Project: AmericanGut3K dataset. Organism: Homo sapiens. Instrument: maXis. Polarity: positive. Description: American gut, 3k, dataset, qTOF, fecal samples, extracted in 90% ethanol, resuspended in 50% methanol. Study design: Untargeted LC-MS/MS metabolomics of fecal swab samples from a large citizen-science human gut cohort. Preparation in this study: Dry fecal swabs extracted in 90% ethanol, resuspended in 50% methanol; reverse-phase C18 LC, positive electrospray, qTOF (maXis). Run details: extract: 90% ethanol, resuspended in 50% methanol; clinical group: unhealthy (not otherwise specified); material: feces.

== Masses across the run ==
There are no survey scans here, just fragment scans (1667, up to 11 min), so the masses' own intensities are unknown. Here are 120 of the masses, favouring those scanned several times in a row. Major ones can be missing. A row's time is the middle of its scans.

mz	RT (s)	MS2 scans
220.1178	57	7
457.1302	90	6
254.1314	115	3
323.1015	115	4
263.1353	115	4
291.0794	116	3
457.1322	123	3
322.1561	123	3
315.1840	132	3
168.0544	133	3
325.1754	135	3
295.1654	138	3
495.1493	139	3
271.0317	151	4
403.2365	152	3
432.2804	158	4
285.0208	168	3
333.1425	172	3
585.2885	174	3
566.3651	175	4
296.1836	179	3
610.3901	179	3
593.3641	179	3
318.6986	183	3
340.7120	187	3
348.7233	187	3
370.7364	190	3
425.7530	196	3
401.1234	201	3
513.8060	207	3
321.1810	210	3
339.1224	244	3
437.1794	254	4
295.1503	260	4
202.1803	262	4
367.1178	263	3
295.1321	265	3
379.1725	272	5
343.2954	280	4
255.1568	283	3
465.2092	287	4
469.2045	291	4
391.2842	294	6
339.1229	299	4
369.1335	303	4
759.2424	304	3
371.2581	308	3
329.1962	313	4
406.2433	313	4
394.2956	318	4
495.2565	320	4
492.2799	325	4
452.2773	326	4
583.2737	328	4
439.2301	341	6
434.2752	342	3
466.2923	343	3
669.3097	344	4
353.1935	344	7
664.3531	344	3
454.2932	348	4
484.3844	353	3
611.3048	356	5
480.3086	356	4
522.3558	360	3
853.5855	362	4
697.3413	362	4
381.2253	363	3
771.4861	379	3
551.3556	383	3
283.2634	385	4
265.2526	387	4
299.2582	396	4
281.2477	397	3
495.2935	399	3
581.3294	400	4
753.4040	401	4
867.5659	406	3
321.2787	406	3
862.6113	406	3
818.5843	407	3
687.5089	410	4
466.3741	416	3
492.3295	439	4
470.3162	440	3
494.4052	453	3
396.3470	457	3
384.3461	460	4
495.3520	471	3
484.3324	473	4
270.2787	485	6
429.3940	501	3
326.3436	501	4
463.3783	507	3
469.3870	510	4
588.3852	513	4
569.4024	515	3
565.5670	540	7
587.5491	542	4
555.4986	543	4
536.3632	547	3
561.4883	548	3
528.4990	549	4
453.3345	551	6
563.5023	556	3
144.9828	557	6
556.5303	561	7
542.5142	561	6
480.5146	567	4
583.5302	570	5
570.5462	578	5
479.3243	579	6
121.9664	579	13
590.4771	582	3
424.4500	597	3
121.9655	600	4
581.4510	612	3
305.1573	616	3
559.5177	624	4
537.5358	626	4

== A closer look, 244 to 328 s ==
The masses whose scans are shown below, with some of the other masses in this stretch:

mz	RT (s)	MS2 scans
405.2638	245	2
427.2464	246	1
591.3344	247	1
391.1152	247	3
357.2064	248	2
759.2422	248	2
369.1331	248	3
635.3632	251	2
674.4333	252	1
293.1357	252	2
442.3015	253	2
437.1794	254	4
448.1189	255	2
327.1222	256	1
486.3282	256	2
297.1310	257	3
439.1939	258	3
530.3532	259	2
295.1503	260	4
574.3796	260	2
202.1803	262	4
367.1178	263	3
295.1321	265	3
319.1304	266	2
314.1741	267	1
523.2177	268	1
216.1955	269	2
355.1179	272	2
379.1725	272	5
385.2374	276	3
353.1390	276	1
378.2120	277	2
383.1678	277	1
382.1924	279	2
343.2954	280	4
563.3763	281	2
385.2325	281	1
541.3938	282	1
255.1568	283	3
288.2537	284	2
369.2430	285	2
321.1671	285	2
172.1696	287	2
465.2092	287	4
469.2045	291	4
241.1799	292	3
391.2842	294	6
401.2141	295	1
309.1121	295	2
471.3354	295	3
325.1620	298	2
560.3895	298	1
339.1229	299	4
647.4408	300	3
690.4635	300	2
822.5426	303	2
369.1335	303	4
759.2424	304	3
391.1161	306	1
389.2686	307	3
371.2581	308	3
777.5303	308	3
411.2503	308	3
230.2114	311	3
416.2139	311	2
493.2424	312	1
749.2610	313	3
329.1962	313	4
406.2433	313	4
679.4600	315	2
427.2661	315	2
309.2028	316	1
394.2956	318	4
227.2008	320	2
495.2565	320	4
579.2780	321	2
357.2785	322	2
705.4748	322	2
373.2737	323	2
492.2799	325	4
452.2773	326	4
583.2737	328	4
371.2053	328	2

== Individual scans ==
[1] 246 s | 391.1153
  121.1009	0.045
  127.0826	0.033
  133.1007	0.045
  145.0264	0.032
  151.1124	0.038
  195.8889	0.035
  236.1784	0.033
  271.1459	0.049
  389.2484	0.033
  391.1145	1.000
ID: Ion formula C21H20NaO6+; adduct and structure open. This ion alone may not settle the call.

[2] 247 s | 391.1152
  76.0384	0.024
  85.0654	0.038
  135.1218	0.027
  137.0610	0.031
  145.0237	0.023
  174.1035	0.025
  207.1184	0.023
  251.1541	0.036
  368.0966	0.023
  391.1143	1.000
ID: Ion formula C21H20NaO6+; adduct and structure open. This ion alone may not settle the call.

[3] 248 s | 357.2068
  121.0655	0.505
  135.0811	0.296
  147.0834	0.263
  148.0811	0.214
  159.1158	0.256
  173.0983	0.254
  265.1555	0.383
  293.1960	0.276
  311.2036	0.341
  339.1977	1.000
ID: Ion formula C22H29O4+; adduct and structure open. This scan alone may not settle the call.

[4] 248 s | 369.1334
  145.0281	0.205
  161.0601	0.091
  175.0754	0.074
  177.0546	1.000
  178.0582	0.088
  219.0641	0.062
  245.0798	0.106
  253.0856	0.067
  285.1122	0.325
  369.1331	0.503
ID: [M+H]+, C21H20O6, COc1cc(C=CC(=O)CC(=O)C=Cc2ccc(O)c(OC)c2)ccc1O, curcumin [level 2] Alternative with the same formula: COc1cc(C=CC(=O)C=C(O)C=Cc2ccc(O)c(OC)c2)ccc1O. Belongs to Phenylpropanoids and polyketides / Diarylheptanoids.
Fragment ions:
145.0281 C9H5O2+
161.0601 C10H9O2+
175.0754 C11H11O2+ loss of C10H10O4
177.0546 C10H9O3+ loss of C11H12O3
219.0641 C12H11O4+ loss of C9H10O2
245.0798 C14H13O4+ loss of C7H8O2
253.0856 C16H13O3+ loss of C5H8O3
285.1122 C17H17O4+ loss of C4H4O2
369.1331 precursor

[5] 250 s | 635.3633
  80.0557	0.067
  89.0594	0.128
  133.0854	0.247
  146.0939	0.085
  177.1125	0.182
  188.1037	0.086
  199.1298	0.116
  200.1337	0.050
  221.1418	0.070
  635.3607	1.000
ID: Best ion formula, uncertain: C29H56NaO13+. This ion alone may not settle the call.
Fragment ions:
89.0594 C4H9O2+
177.1125 C8H17O4+
199.1298 C9H20NaO3+
635.3607 precursor

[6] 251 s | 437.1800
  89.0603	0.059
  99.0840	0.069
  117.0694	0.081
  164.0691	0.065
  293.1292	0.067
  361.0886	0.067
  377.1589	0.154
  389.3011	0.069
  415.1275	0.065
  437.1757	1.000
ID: Best ion formula, uncertain: C20H30NaO9+. This scan alone may not settle the call.

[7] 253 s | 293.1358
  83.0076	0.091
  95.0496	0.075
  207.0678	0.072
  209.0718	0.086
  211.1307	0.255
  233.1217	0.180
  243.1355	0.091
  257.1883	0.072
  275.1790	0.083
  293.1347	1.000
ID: Best ion formula, uncertain: C14H22NaO5+. This scan alone may not settle the call.

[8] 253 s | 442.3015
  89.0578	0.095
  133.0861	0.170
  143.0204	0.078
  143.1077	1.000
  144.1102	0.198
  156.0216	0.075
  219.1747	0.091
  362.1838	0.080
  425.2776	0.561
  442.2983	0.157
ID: Best ion formula, uncertain: C20H44NO9+. This scan alone may not settle the call.

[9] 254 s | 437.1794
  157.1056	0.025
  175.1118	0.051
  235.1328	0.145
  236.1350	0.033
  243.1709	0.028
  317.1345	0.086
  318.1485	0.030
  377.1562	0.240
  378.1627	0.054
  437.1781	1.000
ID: Likely formula C20H30O9 ([M+Na]+, ion C20H30NaO9+). This scan alone may not settle the call.
Fragment ions:
175.1118 C12H15O+
235.1328 C14H19O3+
243.1709 C15H24NaO+ loss of C5H6O8
317.1345 C16H22NaO5+ loss of C4H8O4
377.1562 C18H26NaO7+ loss of C2H4O2
378.1627 C18H27NaO7+•
437.1781 precursor

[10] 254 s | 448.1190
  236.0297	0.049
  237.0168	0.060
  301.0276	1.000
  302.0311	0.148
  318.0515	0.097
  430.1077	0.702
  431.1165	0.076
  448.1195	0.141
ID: Best ion formula, uncertain: C17H20F6NO6+.
Fragment ions:
430.1077 C17H18F6NO5+ loss of H2O
448.1195 precursor

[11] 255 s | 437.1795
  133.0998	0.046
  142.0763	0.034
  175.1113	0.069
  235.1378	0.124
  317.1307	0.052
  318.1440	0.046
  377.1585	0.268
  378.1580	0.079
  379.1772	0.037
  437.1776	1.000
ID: Ion formula C20H30NaO9+; adduct and structure open. This scan alone may not settle the call.
Fragment ions:
175.1113 C12H15O+
379.1772 C20H27O7+
437.1776 precursor

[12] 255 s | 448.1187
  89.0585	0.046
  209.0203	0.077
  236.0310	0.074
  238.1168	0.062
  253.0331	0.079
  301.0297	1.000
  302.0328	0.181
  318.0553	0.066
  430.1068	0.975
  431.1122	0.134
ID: Best ion formula, uncertain: C17H20F6NO6+.
Fragment ions:
430.1068 C17H18F6NO5+ loss of H2O

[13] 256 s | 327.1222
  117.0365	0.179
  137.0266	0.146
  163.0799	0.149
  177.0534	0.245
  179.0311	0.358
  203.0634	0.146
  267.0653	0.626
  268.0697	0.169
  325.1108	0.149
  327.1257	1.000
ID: No annotation.

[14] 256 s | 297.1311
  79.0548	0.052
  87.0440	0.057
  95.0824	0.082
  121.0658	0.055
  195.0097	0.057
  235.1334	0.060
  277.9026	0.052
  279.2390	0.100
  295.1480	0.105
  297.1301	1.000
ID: Ion formula C13H22NaO6+; adduct and structure open. This scan alone may not settle the call.

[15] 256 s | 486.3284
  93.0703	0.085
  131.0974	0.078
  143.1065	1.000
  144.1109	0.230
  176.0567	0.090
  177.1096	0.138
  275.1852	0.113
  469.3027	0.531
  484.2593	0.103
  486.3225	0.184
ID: Best ion formula, uncertain: C22H48NO10+. This ion alone may not settle the call.
Fragment ions:
93.0703 C7H9+
143.1065 C8H15O2+
469.3027 C22H45O10+ loss of NH3
486.3225 precursor

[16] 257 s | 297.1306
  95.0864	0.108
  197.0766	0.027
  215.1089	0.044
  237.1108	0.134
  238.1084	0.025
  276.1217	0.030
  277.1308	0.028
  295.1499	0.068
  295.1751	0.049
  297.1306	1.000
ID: Likely formula C13H22O6 ([M+Na]+, ion C13H22NaO6+).

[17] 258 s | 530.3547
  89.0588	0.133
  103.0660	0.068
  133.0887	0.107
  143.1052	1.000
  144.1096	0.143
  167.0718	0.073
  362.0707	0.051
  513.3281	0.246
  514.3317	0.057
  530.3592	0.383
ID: Ion formula C24H52NO11+; adduct and structure open. This scan alone may not settle the call.

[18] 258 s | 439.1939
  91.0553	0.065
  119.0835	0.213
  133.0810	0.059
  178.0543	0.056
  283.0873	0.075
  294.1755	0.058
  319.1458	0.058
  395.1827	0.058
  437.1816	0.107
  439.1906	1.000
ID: Best ion formula, uncertain: C20H32NaO9+. This scan alone may not settle the call.

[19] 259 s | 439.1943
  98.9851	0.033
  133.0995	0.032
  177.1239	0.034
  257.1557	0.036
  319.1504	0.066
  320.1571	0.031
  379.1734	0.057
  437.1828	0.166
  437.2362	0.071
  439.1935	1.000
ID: Best ion formula, uncertain: C20H32NaO9+.

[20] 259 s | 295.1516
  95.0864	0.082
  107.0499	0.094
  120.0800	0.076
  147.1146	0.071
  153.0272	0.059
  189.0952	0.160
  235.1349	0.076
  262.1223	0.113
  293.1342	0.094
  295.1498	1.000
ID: Small ions: 120.0800 C8H10N+, 95.0864 C7H11+. Commonly read as 120.0800 (phenylalanine immonium), though other structures fit.

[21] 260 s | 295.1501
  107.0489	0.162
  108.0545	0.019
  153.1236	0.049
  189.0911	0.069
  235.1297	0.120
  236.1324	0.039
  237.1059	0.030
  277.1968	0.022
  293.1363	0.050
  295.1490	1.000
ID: Precursor loses C2H4O2 to 235.1297.

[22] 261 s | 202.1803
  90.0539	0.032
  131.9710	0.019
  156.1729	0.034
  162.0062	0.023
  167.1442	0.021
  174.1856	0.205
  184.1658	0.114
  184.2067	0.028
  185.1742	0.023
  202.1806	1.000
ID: Ion formula C11H24NO2+; adduct and structure open. This scan alone may not settle the call.

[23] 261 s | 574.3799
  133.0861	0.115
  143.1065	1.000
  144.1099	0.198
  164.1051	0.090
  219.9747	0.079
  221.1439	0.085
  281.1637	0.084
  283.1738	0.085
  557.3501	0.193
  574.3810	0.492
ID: Best ion formula, uncertain: C26H56NO12+.
Fragment ions:
143.1065 C8H15O2+
283.1738 C12H27O7+
557.3501 C26H53O12+ loss of NH3
574.3810 precursor

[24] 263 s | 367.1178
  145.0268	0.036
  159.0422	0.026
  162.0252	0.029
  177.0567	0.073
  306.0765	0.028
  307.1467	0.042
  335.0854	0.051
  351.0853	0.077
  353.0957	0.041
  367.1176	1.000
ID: Best ion formula, uncertain: C19H20NaO6+. This scan alone may not settle the call.

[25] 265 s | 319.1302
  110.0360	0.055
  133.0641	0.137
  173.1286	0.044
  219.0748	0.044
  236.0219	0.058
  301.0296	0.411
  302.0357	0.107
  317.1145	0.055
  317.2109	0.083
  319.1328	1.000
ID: Best ion formula, uncertain: C19H20NaO3+. This ion alone may not settle the call.

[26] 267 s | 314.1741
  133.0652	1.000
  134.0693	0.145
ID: Best ion formula, uncertain: C19H24NO3+.
Fragment ions:
133.0652 C9H9O+ loss of C10H15NO2

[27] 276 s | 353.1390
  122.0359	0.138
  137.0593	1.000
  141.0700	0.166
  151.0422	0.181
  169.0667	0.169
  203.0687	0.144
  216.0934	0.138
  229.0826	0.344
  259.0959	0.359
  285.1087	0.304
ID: Small ions: 141.0700 C11H9+.

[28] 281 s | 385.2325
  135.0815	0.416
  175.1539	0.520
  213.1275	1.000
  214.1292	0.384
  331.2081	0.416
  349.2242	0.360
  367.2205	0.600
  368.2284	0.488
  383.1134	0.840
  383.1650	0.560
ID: Precursor loses H2O to 367.2205.

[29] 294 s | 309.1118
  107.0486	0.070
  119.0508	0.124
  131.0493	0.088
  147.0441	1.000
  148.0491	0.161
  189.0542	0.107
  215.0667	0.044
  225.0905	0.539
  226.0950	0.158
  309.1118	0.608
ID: Likely Bisdemethoxycurcumin, O=C(C=Cc1ccc(O)cc1)CC(=O)C=Cc1ccc(O)cc1 (C19H16O4, [M+H]+). Likely class: Diarylheptanoids.
Possible structures for C19H16O4 [M+H]+ (probability):
Bisdemethoxycurcumin, O=C(C=Cc1ccc(O)cc1)CC(=O)C=Cc1ccc(O)cc1: 88%
other: 12%
Fragment ions:
107.0486 C7H7O+
131.0493 C9H7O+ loss of C10H10O3
147.0441 C9H7O2+ coumaroyl acylium
189.0542 C11H9O3+ loss of C8H8O
225.0905 C15H13O2+ loss of C4H4O2
309.1118 precursor

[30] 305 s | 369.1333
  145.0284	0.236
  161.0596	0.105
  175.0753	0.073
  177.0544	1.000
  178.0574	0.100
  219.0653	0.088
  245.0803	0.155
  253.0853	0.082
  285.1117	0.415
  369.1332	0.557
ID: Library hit: curcumin; C21H20O6; [M+H]+; COc1cc(C=CC(=O)CC(=O)C=Cc2ccc(O)c(OC)c2)ccc1O. The isomer COc1ccc(C=CC(=O)CC(=O)C=Cc2cccc(O)c2OC)cc1O fits about as well. Belongs to Phenylpropanoids and polyketides / Diarylheptanoids.
Fragment ions:
145.0284 C9H5O2+
161.0596 C10H9O2+
175.0753 C11H11O2+ loss of C10H10O4
177.0544 C10H9O3+ loss of C11H12O3
219.0653 C12H11O4+ loss of C9H10O2
245.0803 C14H13O4+ loss of C7H8O2
253.0853 C16H13O3+ loss of C5H8O3
285.1117 C17H17O4+ loss of C4H4O2
369.1332 precursor

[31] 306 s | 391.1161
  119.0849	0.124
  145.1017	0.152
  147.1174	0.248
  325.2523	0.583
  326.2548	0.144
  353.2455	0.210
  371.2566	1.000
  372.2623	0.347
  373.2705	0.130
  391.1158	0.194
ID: Elutes with scan 30, and the two masses fit one molecule, C21H20O6, as [M+H]+ there and [M+Na]+ here. So this ion is probably C21H20NaO6+.

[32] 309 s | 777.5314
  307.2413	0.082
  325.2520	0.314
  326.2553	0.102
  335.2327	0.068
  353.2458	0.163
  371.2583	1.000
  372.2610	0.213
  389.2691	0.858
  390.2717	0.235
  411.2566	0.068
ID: Ion formula C48H73O8+; adduct and structure open. Likely class: Steroids and steroid derivatives.
Fragment ions:
307.2413 C23H31+
325.2520 C23H33O+
353.2458 C24H33O2+
371.2583 C24H35O3+
389.2691 C24H37O4+

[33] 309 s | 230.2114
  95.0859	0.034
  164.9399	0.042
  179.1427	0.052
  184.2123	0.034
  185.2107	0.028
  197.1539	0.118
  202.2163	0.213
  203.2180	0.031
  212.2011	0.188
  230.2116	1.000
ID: Ion formula C13H28NO2+; adduct and structure open.
Fragment ions:
95.0859 C7H11+
202.2163 C12H28NO+ loss of CO
212.2011 C13H26NO+ loss of H2O
230.2116 precursor

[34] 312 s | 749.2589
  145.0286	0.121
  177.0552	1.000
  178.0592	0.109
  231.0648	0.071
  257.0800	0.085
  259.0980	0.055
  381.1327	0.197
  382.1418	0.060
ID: Best ion formula, uncertain: C43H41O12+.
Fragment ions:
145.0286 C9H5O2+
177.0552 C10H9O3+
231.0648 C13H11O4+
257.0800 C15H13O4+
259.0980 C15H15O4+
381.1327 C22H21O6+

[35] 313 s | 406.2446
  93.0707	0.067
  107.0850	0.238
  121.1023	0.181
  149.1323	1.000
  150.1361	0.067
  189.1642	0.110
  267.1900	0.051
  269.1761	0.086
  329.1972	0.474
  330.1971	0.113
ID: Likely formula C19H32O8 ([M+NH4]+, ion C19H36NO8+). Likely class: Carboxylic acids and derivatives.
Fragment ions:
93.0707 C7H9+
107.0850 C8H11+
149.1323 C11H17+
189.1642 C14H21+
269.1761 C15H25O4+ loss of C4H11NO4
329.1972 C17H29O6+ loss of C2H7NO2

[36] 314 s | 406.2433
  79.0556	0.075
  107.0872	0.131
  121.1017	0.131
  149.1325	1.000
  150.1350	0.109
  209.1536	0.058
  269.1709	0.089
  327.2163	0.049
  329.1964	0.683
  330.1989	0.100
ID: Likely formula C19H32O8 ([M+NH4]+, ion C19H36NO8+). Likely class: Carboxylic acids and derivatives.
Fragment ions:
121.1017 C9H13+
149.1325 C11H17+
209.1536 C13H21O2+ loss of C6H15NO6
327.2163 C18H31O5+ loss of CH5NO3
329.1964 C17H29O6+ loss of C2H7NO2

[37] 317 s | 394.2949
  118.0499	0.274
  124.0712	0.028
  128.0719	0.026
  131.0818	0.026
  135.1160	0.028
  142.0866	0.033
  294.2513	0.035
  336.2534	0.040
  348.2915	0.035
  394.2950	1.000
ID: Ion formula C23H40NO4+; adduct and structure open.
Fragment ions:
118.0499 C4H8NO3+
135.1160 C10H15+
142.0866 C7H12NO2+
336.2534 C20H34NO3+ loss of C3H6O
348.2915 C22H38NO2+ loss of CH2O2
394.2950 precursor

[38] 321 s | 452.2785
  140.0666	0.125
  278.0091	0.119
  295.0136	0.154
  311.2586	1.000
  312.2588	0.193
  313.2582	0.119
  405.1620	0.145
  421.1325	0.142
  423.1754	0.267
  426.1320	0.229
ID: lysophosphatidylethanolamine; LPE 16:1; C21H42NO7P; [M+H]+. Double-bond position and branching are not determined.
Fragment ions:
311.2586 C19H35O3+ loss of C2H8NO4P

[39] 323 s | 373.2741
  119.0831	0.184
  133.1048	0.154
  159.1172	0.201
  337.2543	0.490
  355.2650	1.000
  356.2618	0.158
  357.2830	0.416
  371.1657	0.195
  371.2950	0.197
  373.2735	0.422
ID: Ion formula C24H37O3+; adduct and structure open. Likely class: Steroids and steroid derivatives.
Fragment ions:
159.1172 C12H15+
337.2543 C24H33O+ loss of 2 H2O
355.2650 C24H35O2+ loss of H2O
373.2735 precursor

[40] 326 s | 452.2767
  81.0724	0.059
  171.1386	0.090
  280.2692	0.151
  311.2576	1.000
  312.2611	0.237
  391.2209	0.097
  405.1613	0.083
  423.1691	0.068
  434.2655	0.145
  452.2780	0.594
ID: LPE 16:1, C21H42NO7P, [M+H]+; lysophosphatidylethanolamine by its class-specific fragments.
Fragment ions:
171.1386 C10H19O2+
311.2576 C19H35O3+ loss of C2H8NO4P
434.2655 C21H41NO6P+ loss of H2O
452.2780 precursor

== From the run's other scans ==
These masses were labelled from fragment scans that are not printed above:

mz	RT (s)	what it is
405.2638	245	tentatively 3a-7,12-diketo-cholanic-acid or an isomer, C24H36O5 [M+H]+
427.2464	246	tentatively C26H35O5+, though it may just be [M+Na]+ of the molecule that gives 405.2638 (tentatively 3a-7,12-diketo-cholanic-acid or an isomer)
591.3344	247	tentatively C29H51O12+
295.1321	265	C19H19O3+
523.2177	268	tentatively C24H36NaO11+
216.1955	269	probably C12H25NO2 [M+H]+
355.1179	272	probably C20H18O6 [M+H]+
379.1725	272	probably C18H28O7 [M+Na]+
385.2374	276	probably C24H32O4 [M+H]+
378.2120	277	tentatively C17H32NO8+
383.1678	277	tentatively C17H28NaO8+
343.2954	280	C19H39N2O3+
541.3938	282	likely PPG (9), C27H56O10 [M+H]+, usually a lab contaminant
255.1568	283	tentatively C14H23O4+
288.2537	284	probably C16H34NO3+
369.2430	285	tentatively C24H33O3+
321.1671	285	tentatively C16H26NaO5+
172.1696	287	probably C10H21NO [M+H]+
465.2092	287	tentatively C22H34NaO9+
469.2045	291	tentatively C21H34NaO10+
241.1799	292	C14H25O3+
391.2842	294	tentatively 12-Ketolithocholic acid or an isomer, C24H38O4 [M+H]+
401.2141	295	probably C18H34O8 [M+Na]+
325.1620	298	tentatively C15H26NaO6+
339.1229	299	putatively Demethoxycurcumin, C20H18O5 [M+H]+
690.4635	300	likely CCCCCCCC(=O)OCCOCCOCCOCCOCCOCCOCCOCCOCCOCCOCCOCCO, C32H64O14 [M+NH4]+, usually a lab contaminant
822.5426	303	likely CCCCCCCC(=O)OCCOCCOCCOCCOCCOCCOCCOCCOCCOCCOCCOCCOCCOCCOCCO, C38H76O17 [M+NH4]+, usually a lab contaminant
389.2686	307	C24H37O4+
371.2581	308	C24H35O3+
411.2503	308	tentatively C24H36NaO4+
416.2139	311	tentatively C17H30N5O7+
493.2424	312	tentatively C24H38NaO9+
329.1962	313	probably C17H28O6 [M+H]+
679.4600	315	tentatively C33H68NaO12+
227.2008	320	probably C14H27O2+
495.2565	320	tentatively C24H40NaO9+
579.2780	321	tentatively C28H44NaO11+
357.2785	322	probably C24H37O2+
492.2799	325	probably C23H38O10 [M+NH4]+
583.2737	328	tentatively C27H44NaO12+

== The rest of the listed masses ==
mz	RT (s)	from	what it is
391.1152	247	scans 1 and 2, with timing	probably [M+Na]+ of the molecule that gives 369.1331 (putatively curcumin or an isomer)
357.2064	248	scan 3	probably C22H29O4+
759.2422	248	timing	probably [2M+Na]+ of the molecule that gives 369.1331 (putatively curcumin or an isomer)
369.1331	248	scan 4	putatively curcumin or an isomer, C21H20O6 [M+H]+
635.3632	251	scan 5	tentatively C29H56NaO13+
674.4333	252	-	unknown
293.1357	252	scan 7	tentatively C14H22NaO5+
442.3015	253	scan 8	tentatively C20H44NO9+
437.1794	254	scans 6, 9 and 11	probably C20H30O9 [M+Na]+
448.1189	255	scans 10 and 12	tentatively C17H20F6NO6+
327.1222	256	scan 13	unknown
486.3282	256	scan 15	tentatively C22H48NO10+
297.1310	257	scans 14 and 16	probably C13H22O6 [M+Na]+
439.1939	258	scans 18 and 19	tentatively C20H32NaO9+
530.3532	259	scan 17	probably C24H52NO11+
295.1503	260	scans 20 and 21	unknown
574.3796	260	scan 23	tentatively C26H56NO12+
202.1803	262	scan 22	probably C11H24NO2+
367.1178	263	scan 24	tentatively C19H20NaO6+
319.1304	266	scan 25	tentatively C19H20NaO3+
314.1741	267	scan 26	tentatively C19H24NO3+
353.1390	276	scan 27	unknown
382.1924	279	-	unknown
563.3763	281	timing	probably [M+Na]+ of the molecule that gives 541.3938 (likely PPG (9)), usually a lab contaminant
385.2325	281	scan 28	unknown
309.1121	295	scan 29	likely Bisdemethoxycurcumin, C19H16O4 [M+H]+
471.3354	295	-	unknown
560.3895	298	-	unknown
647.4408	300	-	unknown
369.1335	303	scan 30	putatively curcumin or an isomer, C21H20O6 [M+H]+
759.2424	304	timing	probably [2M+Na]+ of the molecule that gives 369.1335 (putatively curcumin or an isomer)
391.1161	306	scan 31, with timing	probably [M+Na]+ of the molecule that gives 369.1335 (putatively curcumin or an isomer)
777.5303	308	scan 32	C48H73O8+
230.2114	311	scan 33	C13H28NO2+
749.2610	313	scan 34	tentatively C43H41O12+
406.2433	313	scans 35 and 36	probably C19H32O8 [M+NH4]+
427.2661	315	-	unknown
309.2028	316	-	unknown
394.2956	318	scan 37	C23H40NO4+
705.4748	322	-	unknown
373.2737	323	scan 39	C24H37O3+
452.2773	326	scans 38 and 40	LPE 16:1, C21H42NO7P [M+H]+
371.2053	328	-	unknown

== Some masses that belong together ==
- At 248 s, 3 masses probably come from one molecule, putatively curcumin or an isomer (C21H20O6): 369.1331 [M+H]+, 391.1152 [M+Na]+ and 759.2422 [2M+Na]+.
- At 282 s, 2 masses probably come from one molecule, likely PPG (9) (C27H56O10), usually a lab contaminant: 541.3938 [M+H]+ and 563.3763 [M+Na]+.
- At 303 s, 3 masses probably come from one molecule, putatively curcumin or an isomer (C21H20O6): 369.1335 [M+H]+, 391.1161 [M+Na]+ and 759.2424 [2M+Na]+.